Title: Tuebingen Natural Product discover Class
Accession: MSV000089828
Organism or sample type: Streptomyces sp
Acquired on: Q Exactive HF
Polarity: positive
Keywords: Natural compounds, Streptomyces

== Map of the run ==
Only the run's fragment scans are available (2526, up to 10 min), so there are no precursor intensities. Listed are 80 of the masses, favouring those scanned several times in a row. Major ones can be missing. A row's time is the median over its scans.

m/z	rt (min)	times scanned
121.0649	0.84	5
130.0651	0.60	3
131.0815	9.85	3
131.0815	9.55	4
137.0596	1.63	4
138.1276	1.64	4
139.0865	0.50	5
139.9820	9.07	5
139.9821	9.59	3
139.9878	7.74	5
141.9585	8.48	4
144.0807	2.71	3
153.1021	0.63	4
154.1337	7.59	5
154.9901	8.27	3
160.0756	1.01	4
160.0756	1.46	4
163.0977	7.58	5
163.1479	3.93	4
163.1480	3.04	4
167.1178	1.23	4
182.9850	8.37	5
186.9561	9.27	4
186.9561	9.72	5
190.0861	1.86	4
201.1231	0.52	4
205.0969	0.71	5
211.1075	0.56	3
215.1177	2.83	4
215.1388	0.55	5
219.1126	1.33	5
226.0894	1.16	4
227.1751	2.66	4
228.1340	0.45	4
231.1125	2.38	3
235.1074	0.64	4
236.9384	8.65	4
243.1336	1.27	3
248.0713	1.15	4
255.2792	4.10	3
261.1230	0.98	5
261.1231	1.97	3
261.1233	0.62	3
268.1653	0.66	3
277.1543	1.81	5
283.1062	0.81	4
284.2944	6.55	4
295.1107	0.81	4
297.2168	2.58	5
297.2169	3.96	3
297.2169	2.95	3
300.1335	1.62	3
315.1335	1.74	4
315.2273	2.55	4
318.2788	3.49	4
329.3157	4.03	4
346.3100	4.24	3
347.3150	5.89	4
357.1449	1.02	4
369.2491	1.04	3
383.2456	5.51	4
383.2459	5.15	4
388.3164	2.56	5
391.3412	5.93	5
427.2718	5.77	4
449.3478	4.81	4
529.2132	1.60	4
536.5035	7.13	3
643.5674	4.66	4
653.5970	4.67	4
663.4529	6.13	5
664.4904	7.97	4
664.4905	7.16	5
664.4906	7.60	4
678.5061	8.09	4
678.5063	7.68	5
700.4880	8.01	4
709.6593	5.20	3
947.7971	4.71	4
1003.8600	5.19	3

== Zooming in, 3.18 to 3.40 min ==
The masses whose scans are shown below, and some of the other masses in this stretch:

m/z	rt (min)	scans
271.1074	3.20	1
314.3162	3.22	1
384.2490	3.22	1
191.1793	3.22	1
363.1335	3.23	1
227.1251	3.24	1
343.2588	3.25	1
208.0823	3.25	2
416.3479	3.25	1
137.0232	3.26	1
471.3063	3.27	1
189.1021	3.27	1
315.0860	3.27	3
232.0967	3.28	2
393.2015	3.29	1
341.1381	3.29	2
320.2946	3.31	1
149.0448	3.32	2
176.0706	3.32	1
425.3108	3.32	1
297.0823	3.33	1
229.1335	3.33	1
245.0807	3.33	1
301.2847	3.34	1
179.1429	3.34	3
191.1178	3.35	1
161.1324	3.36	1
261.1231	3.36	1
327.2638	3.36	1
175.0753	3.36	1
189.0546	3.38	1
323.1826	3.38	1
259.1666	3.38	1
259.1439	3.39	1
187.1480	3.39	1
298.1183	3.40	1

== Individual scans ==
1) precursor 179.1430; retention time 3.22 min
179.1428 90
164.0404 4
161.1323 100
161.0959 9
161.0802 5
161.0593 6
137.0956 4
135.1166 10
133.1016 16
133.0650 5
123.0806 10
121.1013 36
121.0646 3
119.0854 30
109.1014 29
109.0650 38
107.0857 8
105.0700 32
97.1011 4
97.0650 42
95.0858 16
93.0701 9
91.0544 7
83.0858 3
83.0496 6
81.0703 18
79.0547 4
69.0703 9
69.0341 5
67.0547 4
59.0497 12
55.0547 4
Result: Ion C12H19O+, likely [M+H]+ of C12H18O; structure open. Estimated probability 0.83.
Peak assignments: 59.0497: C3H7O+ (C9H12 lost) | 67.0547: C5H7+ (C7H12O lost) | 69.0341: C4H5O+ (C8H14 lost) | 69.0703: C5H9+ (C7H10O lost) | 79.0547: C6H7+ (C6H12O lost) | 81.0703: C6H9+ (C6H10O lost) | 83.0496: C5H7O+ (C7H12 lost) | 91.0544: C7H7+ (C5H12O lost) | 93.0701: C7H9+ (C5H10O lost) | 95.0858: C7H11+ (C5H8O lost) | 97.0650: C6H9O+ (C6H10 lost) | 97.1011: C7H13+ (C5H6O lost) | 105.0700: C8H9+ (C4H10O lost) | 107.0857: C8H11+ (C4H8O lost) | 109.0650: C7H9O+ (C5H10 lost) | 109.1014: C8H13+ (C4H6O lost) | 119.0854: C9H11+ (C3H8O lost) | 121.1013: C9H13+ (C3H6O lost) | 123.0806: C8H11O+ (C4H8 lost) | 133.1016: C10H13+ (C2H6O lost) | 135.1166: C10H15+ (C2H4O lost) | 137.0956: C9H13O+ (C3H6 lost) | 161.1323: C12H17+ (H2O lost) | 179.1428: precursor

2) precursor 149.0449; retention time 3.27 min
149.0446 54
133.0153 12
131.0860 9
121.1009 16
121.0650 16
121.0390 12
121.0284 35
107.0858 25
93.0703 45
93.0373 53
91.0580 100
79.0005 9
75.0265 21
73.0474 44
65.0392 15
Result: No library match. No confident formula.

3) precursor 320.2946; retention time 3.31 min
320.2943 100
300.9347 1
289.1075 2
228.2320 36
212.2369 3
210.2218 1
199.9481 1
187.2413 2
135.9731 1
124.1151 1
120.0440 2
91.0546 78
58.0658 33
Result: Ion C21H38NO+, likely [M]+ of C21H38NO; structure open. Estimated probability 0.94.
Peak assignments: 58.0658: C3H8N+ | 91.0546: C7H7+ | 212.2369: C14H30N+ (C7H8O lost) | 228.2320: C14H30NO+ (C7H8 lost) | 320.2943: precursor

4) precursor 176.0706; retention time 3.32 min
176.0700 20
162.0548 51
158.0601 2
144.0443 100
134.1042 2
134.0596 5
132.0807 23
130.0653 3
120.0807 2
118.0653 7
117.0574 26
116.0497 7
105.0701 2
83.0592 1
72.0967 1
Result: Ion C10H10NO2+, likely [M+H]+ of C10H9NO2; structure open. Estimated probability 0.99. Likely class: Indoles and derivatives.
Peak assignments: 116.0497: C8H6N+ (C2H4O2 lost) | 117.0574: C8H7N+• | 118.0653: C8H8N+ (C2H2O2 lost) | 132.0807: C9H10N+ (CO2 lost) | 134.0596: C8H8NO+ (C2H2O lost) | 144.0443: C9H6NO+ (CH4O lost) | 162.0548: C9H8NO2+ (CH2 lost) | 176.0700: precursor

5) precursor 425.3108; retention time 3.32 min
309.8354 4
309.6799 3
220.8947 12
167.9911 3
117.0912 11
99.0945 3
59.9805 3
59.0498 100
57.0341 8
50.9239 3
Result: PPG (7), CC(O)COC(C)COC(C)COC(C)COC(C)COC(C)COC(C)CO; C21H44O8, [M+H]+. No standard was run. Estimated probability 0.94. Likely class: Organooxygen compounds.
Chance of each structure for C21H44O8 [M+H]+: 94% PPG (7), CC(O)COC(C)COC(C)COC(C)COC(C)COC(C)COC(C)CO | 6% not listed
Peak assignments: 57.0341: C3H5O+ | 59.0498: C3H7O+ | 117.0912: C6H13O2+

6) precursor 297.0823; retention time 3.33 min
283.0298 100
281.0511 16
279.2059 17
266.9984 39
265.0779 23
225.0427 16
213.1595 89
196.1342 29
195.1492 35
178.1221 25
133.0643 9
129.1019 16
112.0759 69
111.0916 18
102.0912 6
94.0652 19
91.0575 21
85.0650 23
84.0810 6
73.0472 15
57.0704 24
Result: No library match. No confident formula. By mass alone: 129.1019 C6H13N2O+, 112.0759 C6H10NO+, 111.0916 C6H11N2+, 94.0652 C6H8N+, 85.0650 C5H9O+, 84.0810 C5H10N+.

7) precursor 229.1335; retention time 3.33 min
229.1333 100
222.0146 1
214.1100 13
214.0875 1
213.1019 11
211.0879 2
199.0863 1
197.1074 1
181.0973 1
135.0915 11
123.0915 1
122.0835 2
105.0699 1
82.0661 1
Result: Ion formula probably C14H17N2O+. This spectrum alone may not be enough to confirm it. Estimated probability 0.83.
Peak assignments: 82.0661: C5H8N+ (C9H9NO lost) | 105.0699: C8H9+ (C6H8N2O lost) | 122.0835: C7H10N2+• | 123.0915: C7H11N2+ (C7H6O lost) | 135.0915: C8H11N2+ (C6H6O lost) | 197.1074: C13H13N2+ (CH4O lost) | 199.0863: C12H11N2O+ (C2H6 lost) | 213.1019: C13H13N2O+ (CH4 lost) | 214.1100: C13H14N2O+• | 229.1333: precursor

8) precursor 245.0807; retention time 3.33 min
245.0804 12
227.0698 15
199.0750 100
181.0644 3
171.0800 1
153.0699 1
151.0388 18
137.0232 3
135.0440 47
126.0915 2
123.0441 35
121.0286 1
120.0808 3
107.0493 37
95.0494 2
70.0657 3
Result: Tentatively O=C(Cc1ccc(O)cc1)c1ccc(O)cc1O or a related isomer (C14H12O4, [M+H]+). Estimated probability 0.51.
Chance of each structure for C14H12O4 [M+H]+: 41% O=C(Cc1ccc(O)cc1)c1ccc(O)cc1O | 4% 1-(2,6-dihydroxyphenyl)-2-(4-hydroxyphenyl)ethanone, O=C(Cc1ccc(O)cc1)c1c(O)cccc1O | 55% not listed
Peak assignments: 107.0493: C7H7O+ (C7H6O3 lost) | 123.0441: C7H7O2+ (C7H6O2 lost) | 135.0440: C8H7O2+ (C6H6O2 lost) | 151.0388: C8H7O3+ (C6H6O lost) | 199.0750: C13H11O2+ (CH2O2 lost) | 227.0698: C14H11O3+ (H2O lost) | 245.0804: precursor

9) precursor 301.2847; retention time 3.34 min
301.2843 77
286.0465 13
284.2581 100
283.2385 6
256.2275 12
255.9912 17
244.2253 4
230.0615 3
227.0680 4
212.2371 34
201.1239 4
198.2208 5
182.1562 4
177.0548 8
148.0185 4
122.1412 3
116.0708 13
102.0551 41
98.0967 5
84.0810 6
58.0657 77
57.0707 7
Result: Ion formula C17H37N2O2+; adduct and structure open. Estimated probability 0.97.
Peak assignments: 57.0707: C4H9+ | 58.0657: C3H8N+ | 84.0810: C5H10N+ | 98.0967: C6H12N+ | 102.0551: C4H8NO2+ (C13H29N lost) | 116.0708: C5H10NO2+ (C12H27N lost) | 198.2208: C13H28N+ (C4H9NO2 lost) | 212.2371: C14H30N+ (C3H7NO2 lost) | 256.2275: C15H30NO2+ (C2H7N lost) | 284.2581: C17H34NO2+ (NH3 lost) | 301.2843: precursor

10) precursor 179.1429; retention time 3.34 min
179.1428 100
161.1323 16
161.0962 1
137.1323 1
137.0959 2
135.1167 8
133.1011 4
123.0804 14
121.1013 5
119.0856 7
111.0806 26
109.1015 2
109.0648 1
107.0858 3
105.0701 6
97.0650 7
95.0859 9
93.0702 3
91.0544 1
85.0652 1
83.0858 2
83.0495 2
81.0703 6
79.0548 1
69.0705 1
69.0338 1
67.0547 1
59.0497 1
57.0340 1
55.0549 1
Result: Level 3: related to the [M+H-2H2O]+ ion of 10-Hydroxydecanoic acid, O=C(O)CCCCCCCCCO, with +C2H2 (+26.0157 Da). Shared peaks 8, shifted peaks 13. That gives C12H19O+. Suggests C2H2 more (two carbons and a double bond). The link is tentative.
Peak assignments: 55.0549: C4H7+ (C8H12O lost) | 57.0340: C3H5O+ (C9H14 lost) | 59.0497: C3H7O+ (C9H12 lost) | 67.0547: C5H7+ (C7H12O lost) | 69.0338: C4H5O+ (C8H14 lost) | 69.0705: C5H9+ (C7H10O lost) | 79.0548: C6H7+ (C6H12O lost) | 81.0703: C6H9+ (C6H10O lost) | 83.0495: C5H7O+ (C7H12 lost) | 83.0858: C6H11+ (C6H8O lost) | 85.0652: C5H9O+ (C7H10 lost) | 91.0544: C7H7+ (C5H12O lost) | 93.0702: C7H9+ (C5H10O lost) | 95.0859: C7H11+ (C5H8O lost) | 97.0650: C6H9O+ (C6H10 lost) | 105.0701: C8H9+ (C4H10O lost) | 107.0858: C8H11+ (C4H8O lost) | 109.0648: C7H9O+ (C5H10 lost) | 109.1015: C8H13+ (C4H6O lost) | 111.0806: C7H11O+ (C5H8 lost) | 119.0856: C9H11+ (C3H8O lost) | 121.1013: C9H13+ (C3H6O lost) | 123.0804: C8H11O+ (C4H8 lost) | 133.1011: C10H13+ (C2H6O lost) | 135.1167: C10H15+ (C2H4O lost) | 137.0959: C9H13O+ (C3H6 lost) | 137.1323: C10H17+ (C2H2O lost) | 161.1323: C12H17+ (H2O lost) | 179.1428: precursor

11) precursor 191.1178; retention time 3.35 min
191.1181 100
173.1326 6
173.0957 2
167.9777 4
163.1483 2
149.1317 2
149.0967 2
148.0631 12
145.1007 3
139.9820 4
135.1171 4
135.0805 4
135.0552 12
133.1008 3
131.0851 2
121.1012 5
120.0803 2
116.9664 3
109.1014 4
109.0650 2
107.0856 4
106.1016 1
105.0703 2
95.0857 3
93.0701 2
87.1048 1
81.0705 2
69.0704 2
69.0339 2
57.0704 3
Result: Ion C11H15N2O+, likely [M+H]+ of C11H14N2O; structure open. Estimated probability 0.82.
Peak assignments: 57.0704: C4H9+ (C7H6N2O lost) | 69.0339: C4H5O+ (C7H10N2 lost) | 69.0704: C5H9+ (C6H6N2O lost) | 81.0705: C6H9+ (C5H6N2O lost) | 93.0701: C7H9+ (C4H6N2O lost) | 95.0857: C7H11+ (C4H4N2O lost) | 105.0703: C8H9+ (C3H6N2O lost) | 107.0856: C8H11+ (C3H4N2O lost) | 109.0650: C7H9O+ (C4H6N2 lost) | 109.1014: C8H13+ (C3H2N2O lost) | 120.0803: C8H10N+ (C3H5NO lost) | 121.1012: C9H13+ (C2H2N2O lost) | 131.0851: C10H11+ (CH4N2O lost) | 133.1008: C10H13+ (CH2N2O lost) | 135.0552: C7H7N2O+ (C4H8 lost) | 135.0805: C9H11O+ (C2H4N2 lost) | 135.1171: C10H15+ (CN2O lost) | 148.0631: C8H8N2O+• | 149.0967: C10H13O+ (CH2N2 lost) | 191.1181: precursor

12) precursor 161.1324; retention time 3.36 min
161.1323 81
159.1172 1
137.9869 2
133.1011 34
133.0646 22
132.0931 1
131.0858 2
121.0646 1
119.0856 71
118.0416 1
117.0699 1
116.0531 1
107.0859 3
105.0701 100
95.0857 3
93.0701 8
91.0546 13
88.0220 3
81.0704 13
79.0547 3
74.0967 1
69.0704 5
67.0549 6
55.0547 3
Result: Elutes with scan 1, and together they fit one molecule, C12H18O, as [M+H]+ there and [M+H-H2O]+ here. So this ion is probably C12H17+.
Peak assignments: 67.0549: C5H7+ (C7H10 lost) | 69.0704: C5H9+ (C7H8 lost) | 81.0704: C6H9+ (C6H8 lost) | 91.0546: C7H7+ (C5H10 lost) | 93.0701: C7H9+ (C5H8 lost) | 105.0701: C8H9+ (C4H8 lost) | 119.0856: C9H11+ (C3H6 lost) | 133.1011: C10H13+ (C2H4 lost) | 161.1323: precursor

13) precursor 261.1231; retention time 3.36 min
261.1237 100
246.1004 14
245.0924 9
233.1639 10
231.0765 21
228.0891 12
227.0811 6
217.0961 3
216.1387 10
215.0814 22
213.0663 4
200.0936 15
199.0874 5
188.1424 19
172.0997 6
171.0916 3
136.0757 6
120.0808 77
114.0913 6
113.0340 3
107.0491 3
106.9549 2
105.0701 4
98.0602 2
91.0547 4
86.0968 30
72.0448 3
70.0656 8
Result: Tentatively cyclo(tyrosyl-prolyl), O=C1NC(Cc2ccc(O)cc2)C(=O)N2CCCC12 or a related isomer (C14H16N2O3, [M+H]+). Estimated probability 0.63.
Peak assignments: 70.0656: C4H8N+ (C10H9NO3 lost) | 72.0448: C3H6NO+ (C11H11NO2 lost) | 86.0968: C5H12N+ (C9H5NO3 lost) | 91.0547: C7H7+ (C7H10N2O3 lost) | 105.0701: C8H9+ (C6H8N2O3 lost) | 107.0491: C7H7O+ (C7H10N2O2 lost) | 113.0340: C4H5N2O2+ (C10H12O lost) | 114.0913: C6H12NO+ (C8H5NO2 lost) | 120.0808: C8H10N+ (C6H7NO3 lost) | 136.0757: C8H10NO+ (C6H7NO2 lost) | 199.0874: C12H11N2O+ (C2H6O2 lost) | 200.0936: C12H12N2O+• | 213.0663: C12H9N2O2+ | 215.0814: C12H11N2O2+ (C2H6O lost) | 227.0811: C13H11N2O2+ | 228.0891: C13H12N2O2+• | 231.0765: C12H11N2O3+ (C2H6 lost) | 245.0924: C13H13N2O3+ (CH4 lost) | 246.1004: C13H14N2O3+• | 261.1237: precursor

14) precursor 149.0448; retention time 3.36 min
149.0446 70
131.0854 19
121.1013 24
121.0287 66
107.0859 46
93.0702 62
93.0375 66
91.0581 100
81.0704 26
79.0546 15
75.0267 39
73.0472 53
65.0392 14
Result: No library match. No confident formula. By mass alone: 79.0546 C6H7+.

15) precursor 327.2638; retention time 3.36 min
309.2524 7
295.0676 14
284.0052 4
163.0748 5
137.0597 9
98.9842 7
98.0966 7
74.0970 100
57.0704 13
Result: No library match. No confident formula. By mass alone: 98.0966 C6H12N+.

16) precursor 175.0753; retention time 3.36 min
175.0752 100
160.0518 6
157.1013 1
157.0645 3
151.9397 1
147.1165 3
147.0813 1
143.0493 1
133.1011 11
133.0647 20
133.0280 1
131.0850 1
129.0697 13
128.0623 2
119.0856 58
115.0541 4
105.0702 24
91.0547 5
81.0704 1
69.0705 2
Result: Ion formula C11H11O2+; adduct and structure open. Estimated probability 1.00.
Peak assignments: 91.0547: C7H7+ (C4H4O2 lost) | 105.0702: C8H9+ (C3H2O2 lost) | 115.0541: C9H7+ (C2H4O2 lost) | 119.0856: C9H11+ (C2O2 lost) | 129.0697: C10H9+ (CH2O2 lost) | 133.0647: C9H9O+ (C2H2O lost) | 157.0645: C11H9O+ (H2O lost) | 160.0518: C10H8O2+• | 175.0752: precursor

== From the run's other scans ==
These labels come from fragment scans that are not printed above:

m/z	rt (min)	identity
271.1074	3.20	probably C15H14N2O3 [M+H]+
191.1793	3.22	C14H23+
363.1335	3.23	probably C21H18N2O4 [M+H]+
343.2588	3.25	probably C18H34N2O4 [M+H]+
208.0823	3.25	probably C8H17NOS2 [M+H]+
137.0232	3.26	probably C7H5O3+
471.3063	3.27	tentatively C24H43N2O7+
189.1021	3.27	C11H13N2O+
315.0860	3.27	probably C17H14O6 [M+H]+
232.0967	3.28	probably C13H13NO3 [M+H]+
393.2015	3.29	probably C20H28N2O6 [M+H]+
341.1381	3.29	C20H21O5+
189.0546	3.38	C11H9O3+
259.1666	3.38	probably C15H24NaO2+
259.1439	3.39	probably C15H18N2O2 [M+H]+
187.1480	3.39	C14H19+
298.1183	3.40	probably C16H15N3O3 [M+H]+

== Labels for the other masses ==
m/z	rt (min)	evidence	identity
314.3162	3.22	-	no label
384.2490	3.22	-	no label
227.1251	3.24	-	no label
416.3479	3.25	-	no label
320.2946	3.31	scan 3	probably C21H38NO [M]+
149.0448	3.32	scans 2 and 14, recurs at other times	no label (perhaps background, or a peak's tail)
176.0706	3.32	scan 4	probably C10H9NO2 [M+H]+
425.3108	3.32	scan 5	PPG (7), C21H44O8 [M+H]+, usually a lab contaminant
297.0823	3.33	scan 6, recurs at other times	no label (perhaps background, or a peak's tail)
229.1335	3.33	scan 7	tentatively C14H17N2O+
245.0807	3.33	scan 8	tentatively O=C(Cc1ccc(O)cc1)c1ccc(O)cc1O or an isomer, C14H12O4 [M+H]+
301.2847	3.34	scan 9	C17H37N2O2+
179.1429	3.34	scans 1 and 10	probably C12H18O [M+H]+
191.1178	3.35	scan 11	probably C11H14N2O [M+H]+
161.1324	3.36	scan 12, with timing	probably [M+H-H2O]+ of the molecule that gives 179.1429 (C12H18O)
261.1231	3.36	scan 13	tentatively cyclo(tyrosyl-prolyl) or an isomer, C14H16N2O3 [M+H]+
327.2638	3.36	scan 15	no label
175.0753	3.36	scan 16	C11H11O2+
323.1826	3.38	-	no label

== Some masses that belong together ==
- At 3.34 min, 2 masses probably come from one molecule, C12H18O: 179.1429 [M+H]+ and 161.1324 [M+H-H2O]+.